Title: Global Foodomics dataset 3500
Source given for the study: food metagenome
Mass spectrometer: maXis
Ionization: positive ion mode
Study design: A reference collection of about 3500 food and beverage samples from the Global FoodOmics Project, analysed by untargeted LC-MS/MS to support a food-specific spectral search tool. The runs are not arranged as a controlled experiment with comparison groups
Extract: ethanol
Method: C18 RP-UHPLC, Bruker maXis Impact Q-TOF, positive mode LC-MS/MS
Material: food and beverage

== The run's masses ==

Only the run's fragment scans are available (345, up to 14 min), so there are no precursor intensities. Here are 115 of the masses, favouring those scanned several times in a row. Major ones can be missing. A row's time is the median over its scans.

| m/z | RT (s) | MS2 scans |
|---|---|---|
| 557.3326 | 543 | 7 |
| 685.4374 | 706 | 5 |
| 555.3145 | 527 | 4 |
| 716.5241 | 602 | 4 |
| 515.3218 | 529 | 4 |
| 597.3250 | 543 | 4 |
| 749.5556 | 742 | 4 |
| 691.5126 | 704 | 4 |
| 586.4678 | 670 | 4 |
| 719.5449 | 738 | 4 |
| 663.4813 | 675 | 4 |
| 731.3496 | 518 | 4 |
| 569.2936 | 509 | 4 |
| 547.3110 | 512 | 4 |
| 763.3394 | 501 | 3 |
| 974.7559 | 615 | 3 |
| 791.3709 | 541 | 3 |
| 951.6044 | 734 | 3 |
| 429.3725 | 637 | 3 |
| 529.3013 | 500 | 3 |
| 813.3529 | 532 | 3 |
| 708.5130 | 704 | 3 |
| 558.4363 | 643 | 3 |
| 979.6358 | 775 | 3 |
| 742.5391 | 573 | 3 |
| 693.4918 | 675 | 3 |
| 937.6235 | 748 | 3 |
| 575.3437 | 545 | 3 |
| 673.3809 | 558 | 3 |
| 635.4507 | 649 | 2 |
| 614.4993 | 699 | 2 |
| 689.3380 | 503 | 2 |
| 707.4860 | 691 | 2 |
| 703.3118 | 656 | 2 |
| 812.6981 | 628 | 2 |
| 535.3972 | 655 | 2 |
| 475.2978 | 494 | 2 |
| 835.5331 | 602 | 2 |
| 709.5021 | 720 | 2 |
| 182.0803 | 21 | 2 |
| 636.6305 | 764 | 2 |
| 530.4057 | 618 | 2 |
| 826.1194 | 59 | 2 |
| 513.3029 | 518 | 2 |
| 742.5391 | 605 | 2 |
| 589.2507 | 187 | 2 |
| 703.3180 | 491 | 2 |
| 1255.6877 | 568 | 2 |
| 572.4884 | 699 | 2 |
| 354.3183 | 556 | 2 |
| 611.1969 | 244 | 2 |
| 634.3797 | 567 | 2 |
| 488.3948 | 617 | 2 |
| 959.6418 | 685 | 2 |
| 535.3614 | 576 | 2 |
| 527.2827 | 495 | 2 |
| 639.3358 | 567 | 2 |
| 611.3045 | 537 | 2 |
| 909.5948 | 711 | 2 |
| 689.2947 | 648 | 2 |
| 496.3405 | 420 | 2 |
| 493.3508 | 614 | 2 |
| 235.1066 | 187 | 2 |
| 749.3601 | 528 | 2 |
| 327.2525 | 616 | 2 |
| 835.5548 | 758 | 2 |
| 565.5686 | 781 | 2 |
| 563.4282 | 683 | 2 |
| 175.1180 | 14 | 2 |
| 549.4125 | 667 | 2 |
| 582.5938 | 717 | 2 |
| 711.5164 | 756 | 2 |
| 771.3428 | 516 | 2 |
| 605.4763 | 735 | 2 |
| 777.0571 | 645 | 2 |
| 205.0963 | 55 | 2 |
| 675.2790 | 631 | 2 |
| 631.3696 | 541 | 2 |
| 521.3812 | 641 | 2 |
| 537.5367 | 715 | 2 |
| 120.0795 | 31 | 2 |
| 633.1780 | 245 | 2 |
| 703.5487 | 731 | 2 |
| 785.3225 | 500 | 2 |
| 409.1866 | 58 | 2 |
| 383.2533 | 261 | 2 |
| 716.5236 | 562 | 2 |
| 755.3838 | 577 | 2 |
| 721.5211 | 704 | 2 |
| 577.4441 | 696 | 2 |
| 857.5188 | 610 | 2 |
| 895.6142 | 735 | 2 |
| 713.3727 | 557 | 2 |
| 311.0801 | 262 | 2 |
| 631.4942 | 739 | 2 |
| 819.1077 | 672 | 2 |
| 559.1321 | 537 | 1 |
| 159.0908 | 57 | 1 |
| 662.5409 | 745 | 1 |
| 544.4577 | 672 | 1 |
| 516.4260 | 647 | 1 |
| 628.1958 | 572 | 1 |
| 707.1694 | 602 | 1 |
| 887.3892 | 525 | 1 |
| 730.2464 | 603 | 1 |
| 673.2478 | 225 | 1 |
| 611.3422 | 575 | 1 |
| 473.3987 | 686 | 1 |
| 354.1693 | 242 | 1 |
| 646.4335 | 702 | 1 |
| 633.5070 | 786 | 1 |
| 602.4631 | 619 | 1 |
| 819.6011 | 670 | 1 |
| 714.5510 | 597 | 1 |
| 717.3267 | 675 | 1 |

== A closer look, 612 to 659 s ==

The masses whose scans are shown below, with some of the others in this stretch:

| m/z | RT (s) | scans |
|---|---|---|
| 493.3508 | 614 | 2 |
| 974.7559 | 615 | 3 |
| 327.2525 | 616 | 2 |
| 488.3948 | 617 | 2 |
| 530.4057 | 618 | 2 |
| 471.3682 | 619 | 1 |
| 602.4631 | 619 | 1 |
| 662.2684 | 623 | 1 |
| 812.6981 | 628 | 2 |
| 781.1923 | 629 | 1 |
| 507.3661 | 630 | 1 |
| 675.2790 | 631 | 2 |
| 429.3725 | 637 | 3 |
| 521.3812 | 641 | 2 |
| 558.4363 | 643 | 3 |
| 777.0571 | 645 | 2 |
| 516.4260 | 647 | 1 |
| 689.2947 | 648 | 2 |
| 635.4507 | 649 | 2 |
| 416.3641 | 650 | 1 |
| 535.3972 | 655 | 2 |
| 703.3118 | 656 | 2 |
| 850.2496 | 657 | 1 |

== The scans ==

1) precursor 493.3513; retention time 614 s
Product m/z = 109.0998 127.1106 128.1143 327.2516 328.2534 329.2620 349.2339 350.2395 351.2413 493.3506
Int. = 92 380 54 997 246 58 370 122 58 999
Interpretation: Best ion formula, uncertain: C27H50NaO6+.
Peak assignments: 127.1106: C8H15O+; 349.2339: C19H34NaO4+; 493.3506: C27H50NaO6+ (precursor)

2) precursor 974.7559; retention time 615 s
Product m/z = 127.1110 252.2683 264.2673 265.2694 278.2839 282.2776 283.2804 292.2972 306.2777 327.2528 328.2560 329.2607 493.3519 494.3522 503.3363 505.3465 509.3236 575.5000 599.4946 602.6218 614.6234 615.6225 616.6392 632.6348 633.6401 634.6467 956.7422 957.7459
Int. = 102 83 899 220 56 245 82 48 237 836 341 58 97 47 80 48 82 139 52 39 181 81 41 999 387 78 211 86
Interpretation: Probably Hex2Cer 42:1;O2, C54H103NO13, as [M+H]+. (p = 0.84).
Peak assignments: 127.1110: C8H15O+; 252.2683: C17H34N+; 264.2673: C18H34N+; 278.2839: C19H36N+; 282.2776: C18H36NO+; 292.2972: C20H38N+; 306.2777: C20H36NO+; 327.2528: C19H35O4+; 493.3519: C29H49O6+; 503.3363: C30H47O6+; 575.5000: C37H67O4+; 614.6234: C42H80NO+; 616.6392: C42H82NO+; 632.6348: C42H82NO2+; 634.6467: C42H84NO2+; 956.7422: C54H102NO12+ (H2O lost)

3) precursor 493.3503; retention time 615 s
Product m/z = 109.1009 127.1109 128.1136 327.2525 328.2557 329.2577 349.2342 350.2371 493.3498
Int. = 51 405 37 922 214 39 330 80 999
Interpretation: Best ion formula, uncertain: C27H50NaO6+.
Peak assignments: 109.1009: C8H13+; 127.1109: C8H15O+; 349.2342: C19H34NaO4+; 493.3498: C27H50NaO6+ (precursor)

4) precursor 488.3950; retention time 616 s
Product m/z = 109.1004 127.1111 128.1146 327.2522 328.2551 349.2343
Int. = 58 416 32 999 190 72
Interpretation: Best ion formula, uncertain: C27H54NO6+.
Peak assignments: 109.1004: C8H13+; 127.1111: C8H15O+; 327.2522: C19H35O4+

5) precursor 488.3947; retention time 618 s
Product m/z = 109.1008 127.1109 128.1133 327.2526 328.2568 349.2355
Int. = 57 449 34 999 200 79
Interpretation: Best ion formula, uncertain: C27H54NO6+.
Peak assignments: 109.1008: C8H13+; 127.1109: C8H15O+; 327.2526: C19H35O4+

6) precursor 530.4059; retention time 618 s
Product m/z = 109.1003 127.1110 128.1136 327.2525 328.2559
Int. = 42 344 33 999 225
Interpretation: Ion C29H56NO7+, likely [M+NH4]+ of C29H52O7; structure open. (p = 0.96). Class: Glycerolipids.
Peak assignments: 109.1003: C8H13+; 127.1110: C8H15O+; 327.2525: C19H35O4+

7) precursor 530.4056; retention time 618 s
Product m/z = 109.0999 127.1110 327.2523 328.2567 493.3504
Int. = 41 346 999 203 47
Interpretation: Ion C29H56NO7+, likely [M+NH4]+ of C29H52O7; structure open. (p = 0.96).
Peak assignments: 109.0999: C8H13+; 127.1110: C8H15O+; 327.2523: C19H35O4+

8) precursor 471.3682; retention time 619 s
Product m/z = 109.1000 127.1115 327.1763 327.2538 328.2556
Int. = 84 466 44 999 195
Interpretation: Best ion formula, uncertain: C27H51O6+.
Peak assignments: 109.1000: C8H13+; 127.1115: C8H15O+; 327.2538: C19H35O4+

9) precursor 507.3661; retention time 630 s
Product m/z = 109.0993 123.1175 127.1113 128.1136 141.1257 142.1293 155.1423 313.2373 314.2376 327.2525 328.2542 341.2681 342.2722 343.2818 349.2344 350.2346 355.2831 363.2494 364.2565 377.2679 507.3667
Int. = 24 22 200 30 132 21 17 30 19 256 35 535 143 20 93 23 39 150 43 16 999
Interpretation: Best ion formula, uncertain: C28H52NaO6+.
Peak assignments: 123.1175: C9H15+; 127.1113: C8H15O+; 141.1257: C9H17O+; 313.2373: C18H33O4+; 349.2344: C19H34NaO4+; 363.2494: C20H36NaO4+; 507.3667: C28H52NaO6+ (precursor)

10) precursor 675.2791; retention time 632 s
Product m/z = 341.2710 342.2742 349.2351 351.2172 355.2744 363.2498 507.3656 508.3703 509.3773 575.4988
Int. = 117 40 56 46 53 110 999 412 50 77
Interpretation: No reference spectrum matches. No confident formula.

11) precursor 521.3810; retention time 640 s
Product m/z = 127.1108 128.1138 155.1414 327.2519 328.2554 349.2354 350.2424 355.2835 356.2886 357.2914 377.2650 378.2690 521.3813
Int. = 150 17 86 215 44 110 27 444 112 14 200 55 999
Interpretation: Best ion formula, uncertain: C29H54NaO6+.
Peak assignments: 127.1108: C8H15O+; 155.1414: C10H19O+; 349.2354: C19H34NaO4+; 377.2650: C21H38NaO4+; 521.3813: C29H54NaO6+ (precursor)

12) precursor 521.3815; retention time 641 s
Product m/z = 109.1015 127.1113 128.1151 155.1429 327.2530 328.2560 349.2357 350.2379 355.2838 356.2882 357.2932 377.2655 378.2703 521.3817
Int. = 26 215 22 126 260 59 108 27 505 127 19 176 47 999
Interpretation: Best ion formula, uncertain: C29H54NaO6+.
Peak assignments: 109.1015: C8H13+; 127.1113: C8H15O+; 155.1429: C10H19O+; 327.2530: C19H35O4+; 349.2357: C19H34NaO4+; 377.2655: C21H38NaO4+; 521.3817: C29H54NaO6+ (precursor)

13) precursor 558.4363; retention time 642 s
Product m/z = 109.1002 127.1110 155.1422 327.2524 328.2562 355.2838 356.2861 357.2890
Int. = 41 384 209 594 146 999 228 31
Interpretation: Ion C31H60NO7+, likely [M+NH4]+ of C31H56O7; structure open. (p = 0.97).
Peak assignments: 109.1002: C8H13+; 127.1110: C8H15O+; 155.1422: C10H19O+; 327.2524: C19H35O4+; 355.2838: C21H39O4+

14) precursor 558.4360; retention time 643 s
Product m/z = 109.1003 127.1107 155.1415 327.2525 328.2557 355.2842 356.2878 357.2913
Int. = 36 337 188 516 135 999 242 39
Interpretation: Ion C31H60NO7+, likely [M+NH4]+ of C31H56O7; structure open. (p = 0.97).
Peak assignments: 127.1107: C8H15O+; 155.1415: C10H19O+; 327.2525: C19H35O4+; 355.2842: C21H39O4+

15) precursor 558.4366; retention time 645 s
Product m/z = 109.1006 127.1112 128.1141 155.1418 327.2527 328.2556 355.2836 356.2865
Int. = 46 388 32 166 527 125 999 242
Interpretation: Ion C31H60NO7+, likely [M+NH4]+ of C31H56O7; structure open. (p = 0.97).
Peak assignments: 109.1006: C8H13+; 127.1112: C8H15O+; 155.1418: C10H19O+; 327.2527: C19H35O4+; 355.2836: C21H39O4+

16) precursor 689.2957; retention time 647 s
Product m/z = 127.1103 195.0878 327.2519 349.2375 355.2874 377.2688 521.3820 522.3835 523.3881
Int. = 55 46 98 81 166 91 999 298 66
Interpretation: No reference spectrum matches. No confident formula.

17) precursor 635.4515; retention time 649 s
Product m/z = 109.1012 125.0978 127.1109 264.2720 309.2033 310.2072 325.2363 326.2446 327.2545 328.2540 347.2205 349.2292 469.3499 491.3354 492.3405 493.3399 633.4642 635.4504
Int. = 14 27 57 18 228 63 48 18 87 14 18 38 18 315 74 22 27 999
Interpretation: Best ion formula, uncertain: C35H64NaO8+.
Peak assignments: 109.1012: C8H13+; 127.1109: C8H15O+; 327.2545: C19H35O4+; 349.2292: C19H34NaO4+; 491.3354: C27H48NaO6+; 635.4504: C35H64NaO8+ (precursor)

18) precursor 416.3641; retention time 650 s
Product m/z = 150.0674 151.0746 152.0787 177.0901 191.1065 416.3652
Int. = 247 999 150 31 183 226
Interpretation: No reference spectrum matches. Formula candidates: C26H46N3O+, score 0.26.

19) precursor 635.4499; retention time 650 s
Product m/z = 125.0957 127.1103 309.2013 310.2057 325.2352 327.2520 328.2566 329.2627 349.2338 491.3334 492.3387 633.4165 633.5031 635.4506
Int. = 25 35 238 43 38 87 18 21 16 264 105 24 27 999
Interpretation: Best ion formula, uncertain: C35H64NaO8+.
Peak assignments: 125.0957: C8H13O+; 127.1103: C8H15O+; 491.3334: C27H48NaO6+; 635.4506: C35H64NaO8+ (precursor)

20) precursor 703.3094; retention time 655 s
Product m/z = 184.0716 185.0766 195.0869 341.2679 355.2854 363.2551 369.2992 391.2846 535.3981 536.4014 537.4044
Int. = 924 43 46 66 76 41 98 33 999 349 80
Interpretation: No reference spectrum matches. No confident formula.

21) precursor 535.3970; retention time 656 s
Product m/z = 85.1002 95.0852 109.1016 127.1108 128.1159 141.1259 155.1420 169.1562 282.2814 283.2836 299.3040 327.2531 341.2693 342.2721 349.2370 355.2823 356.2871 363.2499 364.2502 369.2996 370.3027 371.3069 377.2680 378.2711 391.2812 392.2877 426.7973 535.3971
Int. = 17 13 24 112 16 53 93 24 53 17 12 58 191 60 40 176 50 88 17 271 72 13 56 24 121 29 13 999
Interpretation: Ion C30H56NaO6+, likely [M+Na]+ of C30H56O6; structure open. (p = 0.99).
Peak assignments: 85.1002: C6H13+; 95.0852: C7H11+; 109.1016: C8H13+; 127.1108: C8H15O+; 141.1259: C9H17O+; 155.1420: C10H19O+; 169.1562: C11H21O+; 327.2531: C19H35O4+; 341.2693: C20H37O4+; 349.2370: C19H34NaO4+; 363.2499: C20H36NaO4+; 377.2680: C21H38NaO4+; 391.2812: C22H40NaO4+; 535.3971: C30H56NaO6+ (precursor)

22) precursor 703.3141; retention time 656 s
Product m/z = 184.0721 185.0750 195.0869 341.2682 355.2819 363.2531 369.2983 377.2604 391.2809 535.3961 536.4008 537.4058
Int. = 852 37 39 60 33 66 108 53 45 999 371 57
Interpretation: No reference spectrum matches. No confident formula.

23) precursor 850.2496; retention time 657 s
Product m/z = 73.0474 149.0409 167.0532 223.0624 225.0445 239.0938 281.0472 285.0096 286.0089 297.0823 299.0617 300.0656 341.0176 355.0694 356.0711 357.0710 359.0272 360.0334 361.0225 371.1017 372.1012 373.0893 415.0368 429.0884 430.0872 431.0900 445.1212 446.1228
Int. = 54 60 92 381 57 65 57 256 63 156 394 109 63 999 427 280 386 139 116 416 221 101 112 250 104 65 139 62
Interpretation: Likely siloxane background ion. (p = 0.95)

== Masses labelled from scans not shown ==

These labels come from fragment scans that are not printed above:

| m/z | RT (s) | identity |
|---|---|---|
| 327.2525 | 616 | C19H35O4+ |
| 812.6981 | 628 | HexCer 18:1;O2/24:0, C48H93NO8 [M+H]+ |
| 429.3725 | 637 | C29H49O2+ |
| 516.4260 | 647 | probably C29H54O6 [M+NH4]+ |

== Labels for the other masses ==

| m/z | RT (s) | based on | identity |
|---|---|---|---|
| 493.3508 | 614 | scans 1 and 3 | tentatively C27H50NaO6+ |
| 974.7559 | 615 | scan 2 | likely Hex2Cer 42:1;O2, C54H103NO13 [M+H]+ |
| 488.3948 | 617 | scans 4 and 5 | tentatively C27H54NO6+ |
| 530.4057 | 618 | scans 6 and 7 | probably C29H52O7 [M+NH4]+ |
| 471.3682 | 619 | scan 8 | tentatively C27H51O6+ |
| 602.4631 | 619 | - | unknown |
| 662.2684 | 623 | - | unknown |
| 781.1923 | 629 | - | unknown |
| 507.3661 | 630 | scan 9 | tentatively C28H52NaO6+ |
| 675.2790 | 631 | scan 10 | unknown |
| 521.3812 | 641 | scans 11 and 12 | tentatively C29H54NaO6+ |
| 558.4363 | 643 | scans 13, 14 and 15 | probably C31H56O7 [M+NH4]+ |
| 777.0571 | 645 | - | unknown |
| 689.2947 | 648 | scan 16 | unknown |
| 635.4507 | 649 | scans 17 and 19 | tentatively C35H64NaO8+ |
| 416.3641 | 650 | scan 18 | unknown |
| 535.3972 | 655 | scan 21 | probably C30H56O6 [M+Na]+ |
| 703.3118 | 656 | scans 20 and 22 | unknown |
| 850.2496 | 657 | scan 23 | probably a siloxane background ion |